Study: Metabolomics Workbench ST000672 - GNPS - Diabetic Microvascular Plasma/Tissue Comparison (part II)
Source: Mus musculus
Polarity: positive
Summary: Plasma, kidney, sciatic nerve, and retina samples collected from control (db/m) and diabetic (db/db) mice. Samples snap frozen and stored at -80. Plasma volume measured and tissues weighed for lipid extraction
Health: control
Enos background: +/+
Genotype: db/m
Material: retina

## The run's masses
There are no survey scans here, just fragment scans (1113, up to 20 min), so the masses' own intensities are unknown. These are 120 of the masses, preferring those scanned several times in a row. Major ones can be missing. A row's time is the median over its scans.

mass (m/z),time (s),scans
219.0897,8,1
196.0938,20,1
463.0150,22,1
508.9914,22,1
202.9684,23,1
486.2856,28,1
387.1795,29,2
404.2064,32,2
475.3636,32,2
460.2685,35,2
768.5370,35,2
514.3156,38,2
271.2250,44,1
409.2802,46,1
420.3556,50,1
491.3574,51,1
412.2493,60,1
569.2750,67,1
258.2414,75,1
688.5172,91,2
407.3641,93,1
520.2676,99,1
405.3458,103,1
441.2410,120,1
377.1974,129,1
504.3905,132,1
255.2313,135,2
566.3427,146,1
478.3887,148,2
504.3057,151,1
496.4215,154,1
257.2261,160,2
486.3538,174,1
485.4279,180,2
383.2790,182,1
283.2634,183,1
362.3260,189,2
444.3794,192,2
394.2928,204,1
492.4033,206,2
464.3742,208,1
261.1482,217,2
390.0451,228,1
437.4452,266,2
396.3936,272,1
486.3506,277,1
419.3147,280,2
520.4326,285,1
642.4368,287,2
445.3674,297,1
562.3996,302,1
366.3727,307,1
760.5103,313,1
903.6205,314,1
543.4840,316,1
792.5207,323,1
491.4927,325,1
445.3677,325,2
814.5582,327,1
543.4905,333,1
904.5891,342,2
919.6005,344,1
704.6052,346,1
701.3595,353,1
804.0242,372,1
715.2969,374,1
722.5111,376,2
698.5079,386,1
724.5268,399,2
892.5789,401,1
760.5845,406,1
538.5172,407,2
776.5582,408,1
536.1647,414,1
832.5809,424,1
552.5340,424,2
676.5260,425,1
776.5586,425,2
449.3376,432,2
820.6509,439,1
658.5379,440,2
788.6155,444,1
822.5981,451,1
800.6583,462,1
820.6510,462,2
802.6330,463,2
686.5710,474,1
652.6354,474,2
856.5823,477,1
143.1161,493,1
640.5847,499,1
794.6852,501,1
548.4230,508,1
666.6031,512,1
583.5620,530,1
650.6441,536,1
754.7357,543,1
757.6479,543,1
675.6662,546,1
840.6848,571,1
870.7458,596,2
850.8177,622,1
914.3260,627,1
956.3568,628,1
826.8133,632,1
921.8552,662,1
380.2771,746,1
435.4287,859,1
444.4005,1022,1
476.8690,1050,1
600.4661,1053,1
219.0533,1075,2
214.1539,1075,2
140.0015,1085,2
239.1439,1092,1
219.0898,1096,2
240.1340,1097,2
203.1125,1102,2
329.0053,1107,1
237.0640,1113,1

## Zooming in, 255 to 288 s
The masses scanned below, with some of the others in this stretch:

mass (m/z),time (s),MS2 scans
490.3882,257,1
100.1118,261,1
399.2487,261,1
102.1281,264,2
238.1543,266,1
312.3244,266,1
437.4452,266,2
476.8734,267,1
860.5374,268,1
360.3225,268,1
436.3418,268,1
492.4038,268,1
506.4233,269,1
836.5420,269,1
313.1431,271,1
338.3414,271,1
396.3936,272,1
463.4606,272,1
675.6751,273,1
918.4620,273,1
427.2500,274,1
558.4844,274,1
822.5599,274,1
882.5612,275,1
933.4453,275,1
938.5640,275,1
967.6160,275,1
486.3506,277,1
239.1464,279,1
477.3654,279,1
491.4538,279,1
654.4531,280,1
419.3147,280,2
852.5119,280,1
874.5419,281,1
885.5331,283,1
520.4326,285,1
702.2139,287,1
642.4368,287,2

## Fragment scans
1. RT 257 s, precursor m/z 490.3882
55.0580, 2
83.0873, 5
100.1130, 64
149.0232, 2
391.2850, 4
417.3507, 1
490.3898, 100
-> Ion C30H52NO4+, likely [M+H]+ of C30H51NO4; structure open.
Peak assignments: 100.1130 C6H14N+; 391.2850 C24H39O4+ (loss of C6H13N); 490.3898 C30H52NO4+ precursor

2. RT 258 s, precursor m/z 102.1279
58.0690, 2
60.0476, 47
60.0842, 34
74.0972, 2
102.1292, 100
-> Ion formula probably C6H16N+.

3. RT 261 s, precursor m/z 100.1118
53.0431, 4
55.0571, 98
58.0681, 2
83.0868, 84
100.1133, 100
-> The ion is C6H14N+. A better scan would help confirm this.

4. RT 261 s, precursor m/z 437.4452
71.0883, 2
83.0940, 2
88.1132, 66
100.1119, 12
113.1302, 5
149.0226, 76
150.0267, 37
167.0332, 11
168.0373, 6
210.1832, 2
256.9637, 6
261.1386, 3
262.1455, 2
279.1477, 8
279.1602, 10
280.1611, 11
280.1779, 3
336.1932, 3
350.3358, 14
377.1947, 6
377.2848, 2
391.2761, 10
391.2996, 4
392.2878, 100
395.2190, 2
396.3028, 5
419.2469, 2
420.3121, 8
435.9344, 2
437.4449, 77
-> Ion formula probably C28H57N2O+. A better scan would help confirm this.

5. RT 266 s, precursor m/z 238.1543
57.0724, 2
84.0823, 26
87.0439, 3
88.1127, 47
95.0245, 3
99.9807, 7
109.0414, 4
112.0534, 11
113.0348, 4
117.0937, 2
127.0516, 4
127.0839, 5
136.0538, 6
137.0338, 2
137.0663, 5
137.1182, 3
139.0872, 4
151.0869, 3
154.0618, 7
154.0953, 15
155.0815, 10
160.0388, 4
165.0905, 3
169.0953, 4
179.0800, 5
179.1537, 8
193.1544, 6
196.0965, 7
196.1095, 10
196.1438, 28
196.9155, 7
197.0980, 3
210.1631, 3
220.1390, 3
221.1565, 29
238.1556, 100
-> Losses from the precursor: C2H2O to 196.1438. Small ions: 151.0869 C8H11N2O+, 139.0872 C7H11N2O+, 113.0348 C4H5N2O2+, 95.0245 C4H3N2O+, 88.1127 C5H14N+, 87.0439 C4H7O2+.

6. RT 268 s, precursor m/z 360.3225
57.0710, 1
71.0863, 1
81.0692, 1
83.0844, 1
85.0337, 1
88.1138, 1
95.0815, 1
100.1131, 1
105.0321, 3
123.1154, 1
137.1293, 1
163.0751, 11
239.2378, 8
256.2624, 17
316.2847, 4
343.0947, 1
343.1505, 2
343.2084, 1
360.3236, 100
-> The ion is C22H43NNaO+. This ion alone may not settle the call.

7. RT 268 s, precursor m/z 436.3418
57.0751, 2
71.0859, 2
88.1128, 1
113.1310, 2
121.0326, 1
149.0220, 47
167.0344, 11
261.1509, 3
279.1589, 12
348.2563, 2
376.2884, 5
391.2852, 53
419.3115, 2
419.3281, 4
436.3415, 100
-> Ion C26H46NO4+, likely [M+NH4]+ of C26H42O4; structure open. A better scan would help confirm this.
Peak assignments: 167.0344 C8H7O4+; 279.1589 C16H23O4+; 391.2852 C24H39O4+ (loss of C2H7N); 436.3415 C26H46NO4+ precursor

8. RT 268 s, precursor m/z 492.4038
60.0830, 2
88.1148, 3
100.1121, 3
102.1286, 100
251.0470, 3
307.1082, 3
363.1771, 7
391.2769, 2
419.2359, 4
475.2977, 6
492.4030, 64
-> Small ions: 102.1286 C6H16N+. Formula candidates: C30H54NO4+ 0.42.

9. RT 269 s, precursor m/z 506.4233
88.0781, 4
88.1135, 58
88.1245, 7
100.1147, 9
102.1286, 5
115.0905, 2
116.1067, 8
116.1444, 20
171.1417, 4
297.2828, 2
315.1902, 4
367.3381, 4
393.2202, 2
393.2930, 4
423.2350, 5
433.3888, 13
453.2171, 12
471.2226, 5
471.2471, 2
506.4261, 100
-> Small ions: 116.1444 C7H18N+, 102.1286 C6H16N+.

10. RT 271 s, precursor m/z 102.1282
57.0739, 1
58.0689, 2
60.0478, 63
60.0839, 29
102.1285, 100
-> Ion formula probably C6H16N+. Possibly formed in the source.

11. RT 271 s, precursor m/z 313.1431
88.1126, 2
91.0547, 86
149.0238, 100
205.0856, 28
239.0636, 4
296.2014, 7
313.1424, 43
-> [M+H]+ of C19H20O4; probably Benzyl butyl phthalate, CCCCOC(=O)c1ccccc1C(=O)OCc1ccccc1 or a near isomer.
Peak assignments: 91.0547 C7H7+; 149.0238 C8H5O3+; 205.0856 C12H13O3+; 313.1424 C19H21O4+ precursor
Ranked candidates for C19H20O4 [M+H]+: Benzyl butyl phthalate, CCCCOC(=O)c1ccccc1C(=O)OCc1ccccc1 (0.45); none of these (0.55)

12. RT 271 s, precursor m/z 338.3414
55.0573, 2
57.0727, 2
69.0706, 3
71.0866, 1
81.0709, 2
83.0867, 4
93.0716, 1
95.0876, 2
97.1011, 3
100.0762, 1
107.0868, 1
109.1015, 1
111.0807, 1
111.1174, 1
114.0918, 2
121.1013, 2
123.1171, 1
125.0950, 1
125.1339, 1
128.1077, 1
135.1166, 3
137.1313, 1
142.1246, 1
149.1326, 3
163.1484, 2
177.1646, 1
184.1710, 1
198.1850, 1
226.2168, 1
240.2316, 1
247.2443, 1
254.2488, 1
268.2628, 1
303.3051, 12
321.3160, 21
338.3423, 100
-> C22H43NO, seen as [M+H]+: FA 22:1 amide.
Peak assignments: 81.0709 C6H9+; 97.1011 C7H13+; 100.0762 C5H10NO+; 109.1015 C8H13+; 111.0807 C7H11O+; 111.1174 C8H15+; 114.0918 C6H12NO+; 121.1013 C9H13+; 123.1171 C9H15+; 128.1077 C7H14NO+; 135.1166 C10H15+; 149.1326 C11H17+; 163.1484 C12H19+; 177.1646 C13H21+; 184.1710 C11H22NO+; 198.1850 C12H24NO+; 226.2168 C14H28NO+; 240.2316 C15H30NO+ (loss of C7H14); 254.2488 C16H32NO+ (loss of C6H12); 268.2628 C17H34NO+ (loss of C5H10); 303.3051 C22H39+ (loss of H2O + NH3); 321.3160 C22H41O+ (loss of NH3); 338.3423 C22H44NO+ precursor

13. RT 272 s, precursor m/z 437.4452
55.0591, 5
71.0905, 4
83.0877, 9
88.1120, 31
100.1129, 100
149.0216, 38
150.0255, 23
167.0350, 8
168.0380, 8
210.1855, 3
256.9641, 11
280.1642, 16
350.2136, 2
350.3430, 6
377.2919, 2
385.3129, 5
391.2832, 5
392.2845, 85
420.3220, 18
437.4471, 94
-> Ion C28H57N2O+, likely [M+H]+ of C28H56N2O; structure open.

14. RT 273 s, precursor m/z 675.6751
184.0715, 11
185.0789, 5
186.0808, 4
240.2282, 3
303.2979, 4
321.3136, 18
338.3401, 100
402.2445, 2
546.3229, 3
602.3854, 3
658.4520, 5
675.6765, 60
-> Elutes with scan 12, and together they fit one molecule, C22H43NO, as [M+H]+ there and [2M+H]+ here. That would make the ion C44H87N2O2+.

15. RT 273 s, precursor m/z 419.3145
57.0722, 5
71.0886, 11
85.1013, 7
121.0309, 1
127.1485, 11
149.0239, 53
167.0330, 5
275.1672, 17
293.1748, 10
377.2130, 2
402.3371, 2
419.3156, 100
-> Ion formula probably C26H43O4+. A better scan would help confirm this.
Peak assignments: 85.1013 C6H13+; 127.1485 C9H19+; 149.0239 C8H5O3+; 293.1748 C17H25O4+; 419.3156 C26H43O4+ precursor

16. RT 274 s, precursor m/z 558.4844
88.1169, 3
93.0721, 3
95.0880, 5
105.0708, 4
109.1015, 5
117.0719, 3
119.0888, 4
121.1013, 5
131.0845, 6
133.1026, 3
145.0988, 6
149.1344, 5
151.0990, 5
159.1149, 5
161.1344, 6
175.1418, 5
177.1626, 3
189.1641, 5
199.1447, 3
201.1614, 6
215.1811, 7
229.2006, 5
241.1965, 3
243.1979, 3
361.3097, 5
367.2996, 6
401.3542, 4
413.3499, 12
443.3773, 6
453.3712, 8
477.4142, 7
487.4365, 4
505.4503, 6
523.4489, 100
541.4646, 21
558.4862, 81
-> Losses from the precursor: H2O + NH3 to 523.4489. Formula candidates: C36H64NO3+ 0.16.

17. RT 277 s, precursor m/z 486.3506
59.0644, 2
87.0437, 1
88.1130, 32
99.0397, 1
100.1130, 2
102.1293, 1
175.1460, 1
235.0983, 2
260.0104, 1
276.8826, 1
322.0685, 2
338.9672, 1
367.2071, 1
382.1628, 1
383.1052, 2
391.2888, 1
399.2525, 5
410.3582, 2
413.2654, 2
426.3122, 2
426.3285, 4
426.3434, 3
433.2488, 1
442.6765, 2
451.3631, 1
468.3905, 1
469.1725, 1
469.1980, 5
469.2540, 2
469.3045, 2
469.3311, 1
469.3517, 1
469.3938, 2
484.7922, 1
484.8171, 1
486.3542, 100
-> Small ions: 100.1130 C6H14N+, 88.1130 C5H14N+.

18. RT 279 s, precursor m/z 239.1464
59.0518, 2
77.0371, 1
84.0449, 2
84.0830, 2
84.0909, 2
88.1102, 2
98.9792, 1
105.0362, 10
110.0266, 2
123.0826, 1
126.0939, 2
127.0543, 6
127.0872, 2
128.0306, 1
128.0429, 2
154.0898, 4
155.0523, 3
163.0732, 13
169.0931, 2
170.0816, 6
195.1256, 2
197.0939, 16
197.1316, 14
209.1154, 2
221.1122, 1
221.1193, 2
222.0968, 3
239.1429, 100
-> Small ions: 84.0449 C4H6NO+.

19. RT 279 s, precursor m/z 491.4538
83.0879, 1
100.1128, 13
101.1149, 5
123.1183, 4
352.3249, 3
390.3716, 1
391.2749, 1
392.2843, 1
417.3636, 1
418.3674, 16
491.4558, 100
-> Small ions: 100.1128 C6H14N+. Formula candidates: C31H59N2O2+ 0.10.

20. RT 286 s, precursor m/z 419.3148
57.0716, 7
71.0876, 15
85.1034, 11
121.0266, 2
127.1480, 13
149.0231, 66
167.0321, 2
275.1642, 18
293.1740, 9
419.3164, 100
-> [M+H]+ of C26H42O4; probably Diisononyl phthalate, CC(C)CCCCCCOC(=O)c1ccccc1C(=O)OCCCCCCC(C)C or a near isomer.
Peak assignments: 127.1480 C9H19+; 149.0231 C8H5O3+; 275.1642 C17H23O3+; 293.1740 C17H25O4+; 419.3164 C26H43O4+ precursor

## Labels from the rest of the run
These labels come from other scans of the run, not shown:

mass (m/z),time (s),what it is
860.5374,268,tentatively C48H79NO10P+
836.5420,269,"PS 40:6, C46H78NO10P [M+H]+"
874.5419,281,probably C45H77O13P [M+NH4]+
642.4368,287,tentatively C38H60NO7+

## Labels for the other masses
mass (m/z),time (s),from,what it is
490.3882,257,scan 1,probably C30H51NO4 [M+H]+
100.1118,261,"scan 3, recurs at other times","probably C6H14N+ (perhaps background, or a peak's tail)"
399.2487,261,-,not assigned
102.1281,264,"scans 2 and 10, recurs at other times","tentatively C6H16N+ (perhaps background, or a peak's tail)"
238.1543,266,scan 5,not assigned
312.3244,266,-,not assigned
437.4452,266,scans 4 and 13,probably C28H56N2O [M+H]+
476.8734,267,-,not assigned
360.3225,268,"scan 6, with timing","probably [M+Na]+ of the molecule that gives 338.3414 (putatively FA 22:1 amide), usually a lab contaminant"
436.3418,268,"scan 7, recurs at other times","probably C26H42O4 [M+NH4]+ (perhaps background, or a peak's tail)"
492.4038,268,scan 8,not assigned
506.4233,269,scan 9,not assigned
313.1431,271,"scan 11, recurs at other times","likely Benzyl butyl phthalate or an isomer, C19H20O4 [M+H]+, usually a lab contaminant (perhaps background, or a peak's tail)"
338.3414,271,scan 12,"putatively FA 22:1 amide, C22H43NO [M+H]+, usually a lab contaminant"
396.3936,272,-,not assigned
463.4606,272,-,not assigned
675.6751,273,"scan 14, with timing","probably [2M+H]+ of the molecule that gives 338.3414 (putatively FA 22:1 amide), usually a lab contaminant"
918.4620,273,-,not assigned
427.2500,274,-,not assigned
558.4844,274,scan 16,not assigned
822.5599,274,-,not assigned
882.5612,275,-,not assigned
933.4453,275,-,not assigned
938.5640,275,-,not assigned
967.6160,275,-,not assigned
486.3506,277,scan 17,not assigned
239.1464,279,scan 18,not assigned
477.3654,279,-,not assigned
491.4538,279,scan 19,not assigned
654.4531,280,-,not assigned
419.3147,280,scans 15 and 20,"likely Diisononyl phthalate or an isomer, C26H42O4 [M+H]+, usually a lab contaminant"
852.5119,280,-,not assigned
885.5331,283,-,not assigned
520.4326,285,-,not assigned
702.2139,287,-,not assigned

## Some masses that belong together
- At 271 s, 3 masses probably come from one molecule, putatively FA 22:1 amide (C22H43NO), usually a lab contaminant: 338.3414 [M+H]+, 360.3225 [M+Na]+ and 675.6751 [2M+H]+.